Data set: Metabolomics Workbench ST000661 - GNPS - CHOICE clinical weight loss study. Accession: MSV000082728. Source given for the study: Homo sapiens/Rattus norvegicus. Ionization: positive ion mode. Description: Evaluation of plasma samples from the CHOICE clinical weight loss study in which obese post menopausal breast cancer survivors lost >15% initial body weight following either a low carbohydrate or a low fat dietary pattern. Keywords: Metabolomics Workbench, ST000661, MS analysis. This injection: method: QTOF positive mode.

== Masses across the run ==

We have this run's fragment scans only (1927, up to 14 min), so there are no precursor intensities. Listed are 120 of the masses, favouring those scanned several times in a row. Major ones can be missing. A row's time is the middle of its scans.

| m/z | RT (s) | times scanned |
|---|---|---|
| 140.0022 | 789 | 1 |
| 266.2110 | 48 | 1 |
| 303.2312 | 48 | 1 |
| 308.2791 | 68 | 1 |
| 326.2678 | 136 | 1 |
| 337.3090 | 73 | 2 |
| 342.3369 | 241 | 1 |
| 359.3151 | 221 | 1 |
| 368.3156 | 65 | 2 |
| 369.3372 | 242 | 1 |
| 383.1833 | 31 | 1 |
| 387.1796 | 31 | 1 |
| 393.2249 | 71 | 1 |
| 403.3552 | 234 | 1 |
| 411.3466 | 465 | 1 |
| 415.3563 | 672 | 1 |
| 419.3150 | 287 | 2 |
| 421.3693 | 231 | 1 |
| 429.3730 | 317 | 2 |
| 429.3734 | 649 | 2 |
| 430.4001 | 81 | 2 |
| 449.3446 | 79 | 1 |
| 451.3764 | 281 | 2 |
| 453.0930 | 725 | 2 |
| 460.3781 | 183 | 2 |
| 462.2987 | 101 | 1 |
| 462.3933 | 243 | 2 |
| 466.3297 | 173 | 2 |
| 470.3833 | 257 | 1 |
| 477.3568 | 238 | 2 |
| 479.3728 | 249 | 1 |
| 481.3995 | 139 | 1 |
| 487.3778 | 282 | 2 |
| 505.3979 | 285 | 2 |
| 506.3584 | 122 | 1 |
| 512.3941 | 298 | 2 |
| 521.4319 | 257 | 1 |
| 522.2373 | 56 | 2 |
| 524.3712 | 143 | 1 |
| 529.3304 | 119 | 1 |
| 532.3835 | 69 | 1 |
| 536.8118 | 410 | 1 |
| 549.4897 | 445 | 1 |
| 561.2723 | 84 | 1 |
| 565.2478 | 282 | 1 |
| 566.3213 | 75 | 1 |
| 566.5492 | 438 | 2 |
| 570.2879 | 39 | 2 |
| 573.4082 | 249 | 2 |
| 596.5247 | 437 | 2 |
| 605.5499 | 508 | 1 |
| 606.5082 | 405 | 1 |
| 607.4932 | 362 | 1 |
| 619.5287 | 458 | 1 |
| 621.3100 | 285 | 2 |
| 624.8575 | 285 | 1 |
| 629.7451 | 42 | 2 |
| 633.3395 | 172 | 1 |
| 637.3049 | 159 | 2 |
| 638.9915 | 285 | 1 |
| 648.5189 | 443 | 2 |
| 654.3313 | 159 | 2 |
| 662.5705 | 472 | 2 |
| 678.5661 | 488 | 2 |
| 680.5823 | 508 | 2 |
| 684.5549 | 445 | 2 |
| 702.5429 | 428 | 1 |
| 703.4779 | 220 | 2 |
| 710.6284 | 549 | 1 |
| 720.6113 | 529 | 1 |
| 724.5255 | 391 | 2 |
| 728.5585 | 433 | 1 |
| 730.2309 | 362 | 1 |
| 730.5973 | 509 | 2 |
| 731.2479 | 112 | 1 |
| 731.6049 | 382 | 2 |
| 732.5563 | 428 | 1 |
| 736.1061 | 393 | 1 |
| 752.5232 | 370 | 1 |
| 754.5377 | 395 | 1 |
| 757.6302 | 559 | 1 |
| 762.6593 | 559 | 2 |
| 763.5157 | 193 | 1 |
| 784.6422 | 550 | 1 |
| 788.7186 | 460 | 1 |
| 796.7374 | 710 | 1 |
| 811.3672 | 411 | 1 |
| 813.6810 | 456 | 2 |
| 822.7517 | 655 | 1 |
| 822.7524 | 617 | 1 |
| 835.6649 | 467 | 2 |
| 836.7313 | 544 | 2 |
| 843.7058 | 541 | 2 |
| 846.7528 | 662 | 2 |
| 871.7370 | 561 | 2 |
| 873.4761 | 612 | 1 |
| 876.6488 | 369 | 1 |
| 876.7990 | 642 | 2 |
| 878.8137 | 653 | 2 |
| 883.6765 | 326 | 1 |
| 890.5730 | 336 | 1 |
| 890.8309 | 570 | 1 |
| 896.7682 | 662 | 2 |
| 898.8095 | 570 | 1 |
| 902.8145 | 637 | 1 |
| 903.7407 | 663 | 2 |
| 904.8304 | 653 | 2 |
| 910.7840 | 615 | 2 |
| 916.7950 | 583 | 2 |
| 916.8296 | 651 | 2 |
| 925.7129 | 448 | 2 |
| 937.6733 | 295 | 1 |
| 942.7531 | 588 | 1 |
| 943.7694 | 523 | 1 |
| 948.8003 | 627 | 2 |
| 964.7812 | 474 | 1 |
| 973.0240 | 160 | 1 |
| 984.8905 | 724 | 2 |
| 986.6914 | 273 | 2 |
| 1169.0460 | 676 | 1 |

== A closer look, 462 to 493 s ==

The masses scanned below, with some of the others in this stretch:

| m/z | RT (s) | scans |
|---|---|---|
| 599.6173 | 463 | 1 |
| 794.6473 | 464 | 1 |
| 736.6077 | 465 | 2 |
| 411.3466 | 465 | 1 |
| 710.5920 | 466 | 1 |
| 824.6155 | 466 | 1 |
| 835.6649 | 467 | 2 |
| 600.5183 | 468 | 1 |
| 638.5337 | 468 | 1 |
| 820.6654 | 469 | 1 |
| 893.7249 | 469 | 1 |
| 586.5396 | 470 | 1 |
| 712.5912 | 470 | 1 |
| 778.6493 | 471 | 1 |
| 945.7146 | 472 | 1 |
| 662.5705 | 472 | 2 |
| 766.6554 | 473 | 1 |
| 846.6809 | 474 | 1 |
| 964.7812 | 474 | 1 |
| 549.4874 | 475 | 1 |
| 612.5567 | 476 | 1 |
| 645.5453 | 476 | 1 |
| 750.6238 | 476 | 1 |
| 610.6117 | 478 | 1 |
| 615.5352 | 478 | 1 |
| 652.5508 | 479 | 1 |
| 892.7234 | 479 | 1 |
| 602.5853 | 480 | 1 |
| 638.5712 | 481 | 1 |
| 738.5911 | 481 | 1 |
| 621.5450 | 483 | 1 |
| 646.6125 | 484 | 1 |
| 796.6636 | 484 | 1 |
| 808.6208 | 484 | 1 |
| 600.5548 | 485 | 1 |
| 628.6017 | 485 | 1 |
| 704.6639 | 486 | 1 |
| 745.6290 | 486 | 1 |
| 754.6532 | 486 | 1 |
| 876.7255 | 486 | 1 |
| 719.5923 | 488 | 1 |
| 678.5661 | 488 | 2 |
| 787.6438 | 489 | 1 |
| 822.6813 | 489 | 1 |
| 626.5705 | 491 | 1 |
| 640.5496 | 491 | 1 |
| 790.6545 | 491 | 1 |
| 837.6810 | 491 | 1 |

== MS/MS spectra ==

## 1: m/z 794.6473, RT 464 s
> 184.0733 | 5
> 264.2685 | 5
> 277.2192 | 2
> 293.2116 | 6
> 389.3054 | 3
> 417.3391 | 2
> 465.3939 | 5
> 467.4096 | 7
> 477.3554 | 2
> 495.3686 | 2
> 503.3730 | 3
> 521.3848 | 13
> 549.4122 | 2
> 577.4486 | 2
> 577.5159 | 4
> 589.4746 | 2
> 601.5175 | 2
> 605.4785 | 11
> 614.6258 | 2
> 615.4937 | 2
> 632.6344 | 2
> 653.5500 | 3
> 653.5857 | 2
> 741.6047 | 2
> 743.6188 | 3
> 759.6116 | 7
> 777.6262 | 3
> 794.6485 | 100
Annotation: [M+H]+ of HexCer 18:1;O2/23:2, C47H87NO8 (rule-based lipid annotation).
Assigned peaks: 794.6485: precursor; 777.6262: C47H85O8+ loss of NH3; 759.6116: C47H83O7+ loss of H2O + NH3; 741.6047: C47H81O6+ loss of 2 H2O + NH3; 653.5857: C44H77O3+; 632.6344: C42H82NO2+ loss of C5H6O6; 614.6258: C42H80NO+ loss of C5H8O7; 605.4785: C37H65O6+ loss of C10H23NO2; 601.5175: C39H69O4+ loss of C8H19NO4; 577.4486: C35H61O6+; 521.3848: C31H53O6+; 495.3686: C29H51O6+; 467.4096: C29H55O4+; 465.3939: C29H53O4+; 389.3054: C25H41O3+; 293.2116: C18H29O3+; 264.2685: C18H34N+

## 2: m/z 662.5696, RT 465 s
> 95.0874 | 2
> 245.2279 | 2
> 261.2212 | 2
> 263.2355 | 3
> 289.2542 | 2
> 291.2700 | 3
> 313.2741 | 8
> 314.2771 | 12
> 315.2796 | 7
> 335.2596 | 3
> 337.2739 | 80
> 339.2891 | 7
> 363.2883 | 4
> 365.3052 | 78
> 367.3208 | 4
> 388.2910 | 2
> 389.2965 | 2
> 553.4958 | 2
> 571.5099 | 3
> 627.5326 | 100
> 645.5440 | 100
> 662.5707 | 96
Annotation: diacylglycerol; DG 18:2_20:2; C41H72O5; [M+NH4]+.
Assigned peaks: 662.5707: precursor; 645.5440: C41H73O5+ loss of NH3; 627.5326: C41H71O4+ loss of H2O + NH3; 367.3208: C23H43O3+; 365.3052: C23H41O3+; 363.2883: C23H39O3+; 339.2891: C21H39O3+; 337.2739: C21H37O3+; 313.2741: C19H37O3+

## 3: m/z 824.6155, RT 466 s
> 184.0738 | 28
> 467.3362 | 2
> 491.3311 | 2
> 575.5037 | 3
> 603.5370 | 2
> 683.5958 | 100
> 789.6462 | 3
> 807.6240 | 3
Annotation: Composition C47H87NO8P+; not identified further. Likely class: Glycerophospholipids.
Assigned peaks: 683.5958: C45H79O4+ loss of C2H8NO4P; 184.0738: C5H15NO4P+

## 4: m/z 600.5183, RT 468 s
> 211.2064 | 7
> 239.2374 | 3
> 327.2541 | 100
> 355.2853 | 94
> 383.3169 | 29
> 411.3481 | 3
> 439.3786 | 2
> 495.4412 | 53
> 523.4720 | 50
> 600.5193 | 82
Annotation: Level 3: TG 32:0 | C35H66O6 | [M+NH4]+.
Assigned peaks: 600.5193: precursor; 523.4720: C33H63O4+ loss of C2H7NO2; 495.4412: C31H59O4+ loss of C4H11NO2; 383.3169: C23H43O4+; 355.2853: C21H39O4+; 327.2541: C19H35O4+; 211.2064: C14H27O+

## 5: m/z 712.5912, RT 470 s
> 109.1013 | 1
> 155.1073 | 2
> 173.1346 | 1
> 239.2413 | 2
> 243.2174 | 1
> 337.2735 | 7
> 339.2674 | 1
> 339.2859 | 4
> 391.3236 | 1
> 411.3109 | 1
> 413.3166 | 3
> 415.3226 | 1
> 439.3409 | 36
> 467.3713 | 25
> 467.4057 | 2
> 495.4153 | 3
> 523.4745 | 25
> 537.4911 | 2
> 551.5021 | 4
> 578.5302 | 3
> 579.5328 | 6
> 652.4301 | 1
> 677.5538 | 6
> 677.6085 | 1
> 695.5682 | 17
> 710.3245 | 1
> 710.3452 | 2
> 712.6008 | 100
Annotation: Neutral losses: NH3 to 695.5682, H2O + NH3 to 677.5538.

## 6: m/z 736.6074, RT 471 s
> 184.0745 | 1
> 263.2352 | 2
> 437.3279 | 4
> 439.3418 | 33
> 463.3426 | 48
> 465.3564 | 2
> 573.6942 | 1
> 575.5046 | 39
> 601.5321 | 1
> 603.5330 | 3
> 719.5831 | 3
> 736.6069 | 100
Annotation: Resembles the [M+NH4]+ spectrum of TG 40:2 (m/z 708.6137); the precursor differs by +CO. That gives C44H78O7 ([M+NH4]+). The formula is firmer than the structure.
Assigned peaks: 736.6069: precursor; 575.5046: C37H67O4+ loss of C7H15NO3; 463.3426: C28H47O5+; 439.3418: C26H47O5+; 437.3279: C26H45O5+

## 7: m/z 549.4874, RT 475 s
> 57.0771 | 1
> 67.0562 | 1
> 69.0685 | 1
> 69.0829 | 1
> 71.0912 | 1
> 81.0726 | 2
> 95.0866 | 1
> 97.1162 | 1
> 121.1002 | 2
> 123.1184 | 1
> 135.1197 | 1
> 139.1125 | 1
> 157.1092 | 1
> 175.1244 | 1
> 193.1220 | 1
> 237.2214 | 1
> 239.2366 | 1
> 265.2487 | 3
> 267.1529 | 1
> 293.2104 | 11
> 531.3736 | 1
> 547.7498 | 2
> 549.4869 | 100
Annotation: Best ion formula, uncertain: C35H65O4+.

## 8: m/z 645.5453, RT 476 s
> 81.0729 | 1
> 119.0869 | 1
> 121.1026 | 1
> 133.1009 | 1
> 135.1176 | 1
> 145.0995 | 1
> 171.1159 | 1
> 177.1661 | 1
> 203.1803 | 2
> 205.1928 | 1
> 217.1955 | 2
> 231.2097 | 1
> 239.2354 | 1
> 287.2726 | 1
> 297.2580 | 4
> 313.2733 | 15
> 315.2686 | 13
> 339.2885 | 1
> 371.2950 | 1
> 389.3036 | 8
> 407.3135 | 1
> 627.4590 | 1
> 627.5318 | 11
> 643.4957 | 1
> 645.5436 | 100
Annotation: Comes out with scan 2, and together they fit one molecule, C41H72O5, as [M+NH4]+ there and [M+H]+ here. That would make the ion C41H73O5+.
Assigned peaks: 645.5436: precursor; 389.3036: C25H41O3+; 371.2950: C25H39O2+; 339.2885: C21H39O3+; 315.2686: C22H35O+; 313.2733: C19H37O3+; 297.2580: C22H33+; 287.2726: C21H35+; 217.1955: C16H25+; 203.1803: C15H23+

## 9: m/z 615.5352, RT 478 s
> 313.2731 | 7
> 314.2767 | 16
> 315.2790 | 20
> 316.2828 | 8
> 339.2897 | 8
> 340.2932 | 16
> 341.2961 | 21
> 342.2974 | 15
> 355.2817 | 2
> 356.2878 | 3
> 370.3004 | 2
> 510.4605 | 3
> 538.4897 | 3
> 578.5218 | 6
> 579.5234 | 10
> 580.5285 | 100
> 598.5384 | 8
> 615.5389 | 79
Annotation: Best ion formula, uncertain: C36H72NO6+. The selected precursor is its M+1 isotope peak.

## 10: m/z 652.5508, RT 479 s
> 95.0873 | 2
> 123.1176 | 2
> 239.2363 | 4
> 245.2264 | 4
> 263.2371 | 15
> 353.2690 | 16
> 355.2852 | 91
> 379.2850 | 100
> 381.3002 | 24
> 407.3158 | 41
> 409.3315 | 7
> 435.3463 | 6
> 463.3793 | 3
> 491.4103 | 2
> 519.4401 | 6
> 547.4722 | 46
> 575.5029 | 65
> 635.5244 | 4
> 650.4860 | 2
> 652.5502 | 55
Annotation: Lipid: TG 36:2 (C39H70O6, [M+NH4]+).
Assigned peaks: 652.5502: precursor; 575.5029: C37H67O4+ loss of C2H7NO2; 547.4722: C35H63O4+ loss of C4H11NO2; 519.4401: C33H59O4+ loss of C6H15NO2; 435.3463: C27H47O4+; 409.3315: C25H45O4+; 407.3158: C25H43O4+; 381.3002: C23H41O4+; 379.2850: C23H39O4+; 355.2852: C21H39O4+; 353.2690: C21H37O4+; 263.2371: C18H31O+; 245.2264: C18H29+

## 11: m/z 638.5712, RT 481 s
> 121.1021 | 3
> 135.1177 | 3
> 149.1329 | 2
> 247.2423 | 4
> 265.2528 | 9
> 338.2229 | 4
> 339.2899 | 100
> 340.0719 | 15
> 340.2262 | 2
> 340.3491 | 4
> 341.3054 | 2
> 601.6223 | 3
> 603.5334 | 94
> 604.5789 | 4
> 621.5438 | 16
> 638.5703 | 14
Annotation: Lipid: DG 18:1_18:1 (C39H72O5, [M+NH4]+).
Assigned peaks: 638.5703: precursor; 621.5438: C39H73O5+ loss of NH3; 603.5334: C39H71O4+ loss of H2O + NH3; 339.2899: C21H39O3+; 265.2528: C18H33O+; 247.2423: C18H31+

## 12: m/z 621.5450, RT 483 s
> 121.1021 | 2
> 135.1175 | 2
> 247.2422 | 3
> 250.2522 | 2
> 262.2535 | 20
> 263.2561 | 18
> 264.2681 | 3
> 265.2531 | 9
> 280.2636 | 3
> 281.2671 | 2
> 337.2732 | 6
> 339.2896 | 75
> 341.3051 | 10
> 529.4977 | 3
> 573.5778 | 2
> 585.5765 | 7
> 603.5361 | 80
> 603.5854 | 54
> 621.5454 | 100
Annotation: Appears at about the same time as scan 11, and the two masses fit one molecule, C39H72O5, as [M+NH4]+ there and [M+H]+ here. So this ion is probably C39H73O5+.
Assigned peaks: 621.5454: precursor; 603.5361: C39H71O4+ loss of H2O; 529.4977: C36H65O2+ loss of C3H8O3; 341.3051: C21H41O3+; 339.2896: C21H39O3+; 337.2732: C21H37O3+; 265.2531: C18H33O+

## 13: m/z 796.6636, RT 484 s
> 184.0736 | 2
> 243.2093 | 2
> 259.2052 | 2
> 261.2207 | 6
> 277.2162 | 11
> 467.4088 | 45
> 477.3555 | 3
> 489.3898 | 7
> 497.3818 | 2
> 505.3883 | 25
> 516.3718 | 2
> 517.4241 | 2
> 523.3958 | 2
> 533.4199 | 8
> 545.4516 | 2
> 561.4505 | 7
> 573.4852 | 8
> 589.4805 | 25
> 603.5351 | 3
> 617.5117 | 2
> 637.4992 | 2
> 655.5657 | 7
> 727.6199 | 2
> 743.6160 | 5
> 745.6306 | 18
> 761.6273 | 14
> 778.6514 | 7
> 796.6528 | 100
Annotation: Best ion formula, uncertain: C47H90NO8+. A better scan would help confirm this.

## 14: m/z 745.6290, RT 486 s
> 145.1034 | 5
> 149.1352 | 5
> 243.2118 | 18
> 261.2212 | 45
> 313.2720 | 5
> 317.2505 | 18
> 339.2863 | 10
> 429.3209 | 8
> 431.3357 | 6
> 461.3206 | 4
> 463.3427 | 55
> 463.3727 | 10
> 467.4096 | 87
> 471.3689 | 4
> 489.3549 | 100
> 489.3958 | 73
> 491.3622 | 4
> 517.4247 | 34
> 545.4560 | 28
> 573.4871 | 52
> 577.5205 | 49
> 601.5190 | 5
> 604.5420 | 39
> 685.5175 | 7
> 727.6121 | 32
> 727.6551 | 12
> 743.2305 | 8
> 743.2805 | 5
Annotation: Composition C47H85O6+; not identified further.
Assigned peaks: 604.5420: C39H72O4+•; 601.5190: C39H69O4+ loss of C8H16O2; 577.5205: C37H69O4+ loss of C10H16O2; 573.4871: C37H65O4+ loss of C10H20O2; 545.4560: C35H61O4+; 517.4247: C33H57O4+; 489.3958: C31H53O4+; 471.3689: C27H51O6+; 467.4096: C29H55O4+; 463.3427: C28H47O5+; 431.3357: C24H47O6+; 429.3209: C24H45O6+; 261.2212: C18H29O+; 243.2118: C18H27+

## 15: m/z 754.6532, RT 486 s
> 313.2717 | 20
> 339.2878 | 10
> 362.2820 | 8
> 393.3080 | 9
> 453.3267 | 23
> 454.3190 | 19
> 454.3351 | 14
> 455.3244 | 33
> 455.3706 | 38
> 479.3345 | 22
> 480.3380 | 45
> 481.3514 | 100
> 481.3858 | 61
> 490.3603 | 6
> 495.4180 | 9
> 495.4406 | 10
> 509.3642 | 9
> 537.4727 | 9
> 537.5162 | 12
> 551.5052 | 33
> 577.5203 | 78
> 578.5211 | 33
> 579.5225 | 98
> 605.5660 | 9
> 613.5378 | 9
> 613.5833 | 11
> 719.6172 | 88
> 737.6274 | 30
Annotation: Best ion formula, uncertain: C45H88NO7+.

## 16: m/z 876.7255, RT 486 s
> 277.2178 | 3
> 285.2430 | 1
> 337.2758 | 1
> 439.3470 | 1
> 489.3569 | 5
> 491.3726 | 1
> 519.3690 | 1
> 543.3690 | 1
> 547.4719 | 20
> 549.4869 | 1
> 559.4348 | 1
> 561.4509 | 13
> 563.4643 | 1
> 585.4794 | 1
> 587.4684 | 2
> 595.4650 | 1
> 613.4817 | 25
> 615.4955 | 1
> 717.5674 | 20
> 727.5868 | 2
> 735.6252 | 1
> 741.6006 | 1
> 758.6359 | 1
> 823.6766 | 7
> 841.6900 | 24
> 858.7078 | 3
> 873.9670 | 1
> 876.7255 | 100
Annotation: Best ion formula, uncertain: C53H98NO8+.
Assigned peaks: 876.7255: precursor; 841.6900: C53H93O7+ loss of H2O + NH3; 717.5674: C44H77O7+ loss of C9H21NO; 587.4684: C37H63O5+; 561.4509: C35H61O5+; 559.4348: C35H59O5+; 549.4869: C35H65O4+; 547.4719: C35H63O4+; 491.3726: C30H51O5+; 489.3569: C30H49O5+; 277.2178: C18H29O2+

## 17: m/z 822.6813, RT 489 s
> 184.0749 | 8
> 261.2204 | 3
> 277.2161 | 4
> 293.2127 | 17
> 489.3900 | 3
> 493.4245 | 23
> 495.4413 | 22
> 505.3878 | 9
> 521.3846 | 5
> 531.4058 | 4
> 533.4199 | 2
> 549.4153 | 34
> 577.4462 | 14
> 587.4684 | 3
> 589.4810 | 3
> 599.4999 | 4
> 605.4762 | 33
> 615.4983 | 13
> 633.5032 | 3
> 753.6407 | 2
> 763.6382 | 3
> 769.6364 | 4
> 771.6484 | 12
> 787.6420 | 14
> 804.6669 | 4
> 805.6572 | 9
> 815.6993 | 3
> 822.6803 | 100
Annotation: Best ion formula, uncertain: C49H92NO8+.
Assigned peaks: 822.6803: precursor; 805.6572: C49H89O8+ loss of NH3; 787.6420: C49H87O7+ loss of H2O + NH3; 769.6364: C49H85O6+ loss of 2 H2O + NH3; 605.4762: C37H65O6+; 589.4810: C37H65O5+; 577.4462: C35H61O6+; 549.4153: C33H57O6+; 533.4199: C33H57O5+; 521.3846: C31H53O6+; 505.3878: C31H53O5+; 495.4413: C31H59O4+; 493.4245: C31H57O4+; 293.2127: C18H29O3+; 277.2161: C18H29O2+; 261.2204: C18H29O+

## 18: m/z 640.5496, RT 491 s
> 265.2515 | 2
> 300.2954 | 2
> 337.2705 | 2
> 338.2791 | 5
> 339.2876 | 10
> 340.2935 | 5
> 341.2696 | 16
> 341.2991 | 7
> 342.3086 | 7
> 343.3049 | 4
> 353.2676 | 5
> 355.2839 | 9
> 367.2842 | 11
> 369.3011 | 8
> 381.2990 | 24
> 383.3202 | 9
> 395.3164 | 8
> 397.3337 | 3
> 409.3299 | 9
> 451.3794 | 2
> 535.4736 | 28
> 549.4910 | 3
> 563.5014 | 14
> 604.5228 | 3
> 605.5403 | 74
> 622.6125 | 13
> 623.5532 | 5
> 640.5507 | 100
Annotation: Best ion formula, uncertain: C38H74NO6+.
Assigned peaks: 640.5507: precursor; 605.5403: C38H71NO4+•; 563.5014: C36H67O4+ loss of C2H7NO2; 535.4736: C34H63O4+ loss of C4H11NO2; 409.3299: C25H45O4+; 395.3164: C24H43O4+; 381.2990: C23H41O4+; 369.3011: C22H41O4+; 367.2842: C22H39O4+; 355.2839: C21H39O4+; 353.2676: C21H37O4+; 341.2696: C20H37O4+

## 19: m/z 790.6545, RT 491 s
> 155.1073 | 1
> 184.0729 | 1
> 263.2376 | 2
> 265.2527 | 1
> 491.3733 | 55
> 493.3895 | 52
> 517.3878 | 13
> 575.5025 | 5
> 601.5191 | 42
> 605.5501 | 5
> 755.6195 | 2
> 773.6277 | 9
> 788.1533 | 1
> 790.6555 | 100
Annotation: Best ion formula, uncertain: C48H88NO7+.
Assigned peaks: 790.6555: precursor; 773.6277: C48H85O7+ loss of NH3; 605.5501: C39H73O4+ loss of C9H15NO3; 601.5191: C39H69O4+ loss of C9H19NO3; 575.5025: C37H67O4+; 517.3878: C32H53O5+; 493.3895: C30H53O5+; 491.3733: C30H51O5+

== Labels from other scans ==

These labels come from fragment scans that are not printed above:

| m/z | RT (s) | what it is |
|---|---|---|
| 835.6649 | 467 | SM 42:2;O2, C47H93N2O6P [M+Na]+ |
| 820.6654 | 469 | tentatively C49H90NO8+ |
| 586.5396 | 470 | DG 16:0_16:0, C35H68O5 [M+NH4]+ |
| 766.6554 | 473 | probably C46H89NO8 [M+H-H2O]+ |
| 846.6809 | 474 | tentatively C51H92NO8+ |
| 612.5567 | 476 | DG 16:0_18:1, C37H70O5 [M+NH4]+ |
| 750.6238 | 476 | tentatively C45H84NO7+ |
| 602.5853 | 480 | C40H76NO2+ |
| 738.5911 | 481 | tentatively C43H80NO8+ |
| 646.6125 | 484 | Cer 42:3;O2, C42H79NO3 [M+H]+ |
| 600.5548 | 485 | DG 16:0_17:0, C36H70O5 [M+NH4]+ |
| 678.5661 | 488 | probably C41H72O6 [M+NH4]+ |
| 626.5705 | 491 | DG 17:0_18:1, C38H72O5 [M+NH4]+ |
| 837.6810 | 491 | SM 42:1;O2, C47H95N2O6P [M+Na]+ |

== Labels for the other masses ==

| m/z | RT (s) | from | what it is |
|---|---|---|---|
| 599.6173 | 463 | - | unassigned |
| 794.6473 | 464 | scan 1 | HexCer 18:1;O2/23:2, C47H87NO8 [M+H]+ |
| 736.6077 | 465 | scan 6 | probably C44H78O7 [M+NH4]+ |
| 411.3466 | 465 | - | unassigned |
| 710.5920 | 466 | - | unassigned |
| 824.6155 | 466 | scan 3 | C47H87NO8P+ |
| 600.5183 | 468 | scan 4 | TG 32:0, C35H66O6 [M+NH4]+ |
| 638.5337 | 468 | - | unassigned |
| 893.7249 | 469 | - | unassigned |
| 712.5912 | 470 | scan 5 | unassigned |
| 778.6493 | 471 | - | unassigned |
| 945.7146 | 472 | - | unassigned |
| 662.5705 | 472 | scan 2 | DG 18:2_20:2, C41H72O5 [M+NH4]+ |
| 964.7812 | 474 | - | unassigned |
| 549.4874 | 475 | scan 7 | tentatively C35H65O4+ |
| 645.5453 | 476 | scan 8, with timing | probably [M+H]+ of the molecule that gives 662.5705 (DG 18:2_20:2) |
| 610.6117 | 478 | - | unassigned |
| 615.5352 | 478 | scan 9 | perhaps an isotope peak of C36H72NO6+ |
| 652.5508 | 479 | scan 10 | TG 36:2, C39H70O6 [M+NH4]+ |
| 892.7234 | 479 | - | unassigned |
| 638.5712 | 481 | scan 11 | DG 18:1_18:1, C39H72O5 [M+NH4]+ |
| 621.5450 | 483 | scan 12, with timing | probably [M+H]+ of the molecule that gives 638.5712 (DG 18:1_18:1) |
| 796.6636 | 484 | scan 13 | tentatively C47H90NO8+ |
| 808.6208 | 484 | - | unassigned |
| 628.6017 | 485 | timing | probably [M+H-H2O]+ of the molecule that gives 646.6125 (Cer 42:3;O2) |
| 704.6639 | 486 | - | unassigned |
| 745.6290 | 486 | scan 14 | C47H85O6+ |
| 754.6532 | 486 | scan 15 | tentatively C45H88NO7+ |
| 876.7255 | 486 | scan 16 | tentatively C53H98NO8+ |
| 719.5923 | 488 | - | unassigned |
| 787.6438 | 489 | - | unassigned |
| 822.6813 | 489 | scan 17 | tentatively C49H92NO8+ |
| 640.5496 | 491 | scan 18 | tentatively C38H74NO6+ |
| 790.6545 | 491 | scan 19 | tentatively C48H88NO7+ |

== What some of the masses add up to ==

- At 472 s, 2 masses probably come from one molecule, DG 18:2_20:2 (C41H72O5): 662.5705 [M+NH4]+ and 645.5453 [M+H]+.
- At 481 s, 2 masses probably come from one molecule, DG 18:1_18:1 (C39H72O5): 638.5712 [M+NH4]+ and 621.5450 [M+H]+.
- At 484 s, 2 masses probably come from one molecule, Cer 42:3;O2 (C42H79NO3): 646.6125 [M+H]+ and 628.6017 [M+H-H2O]+.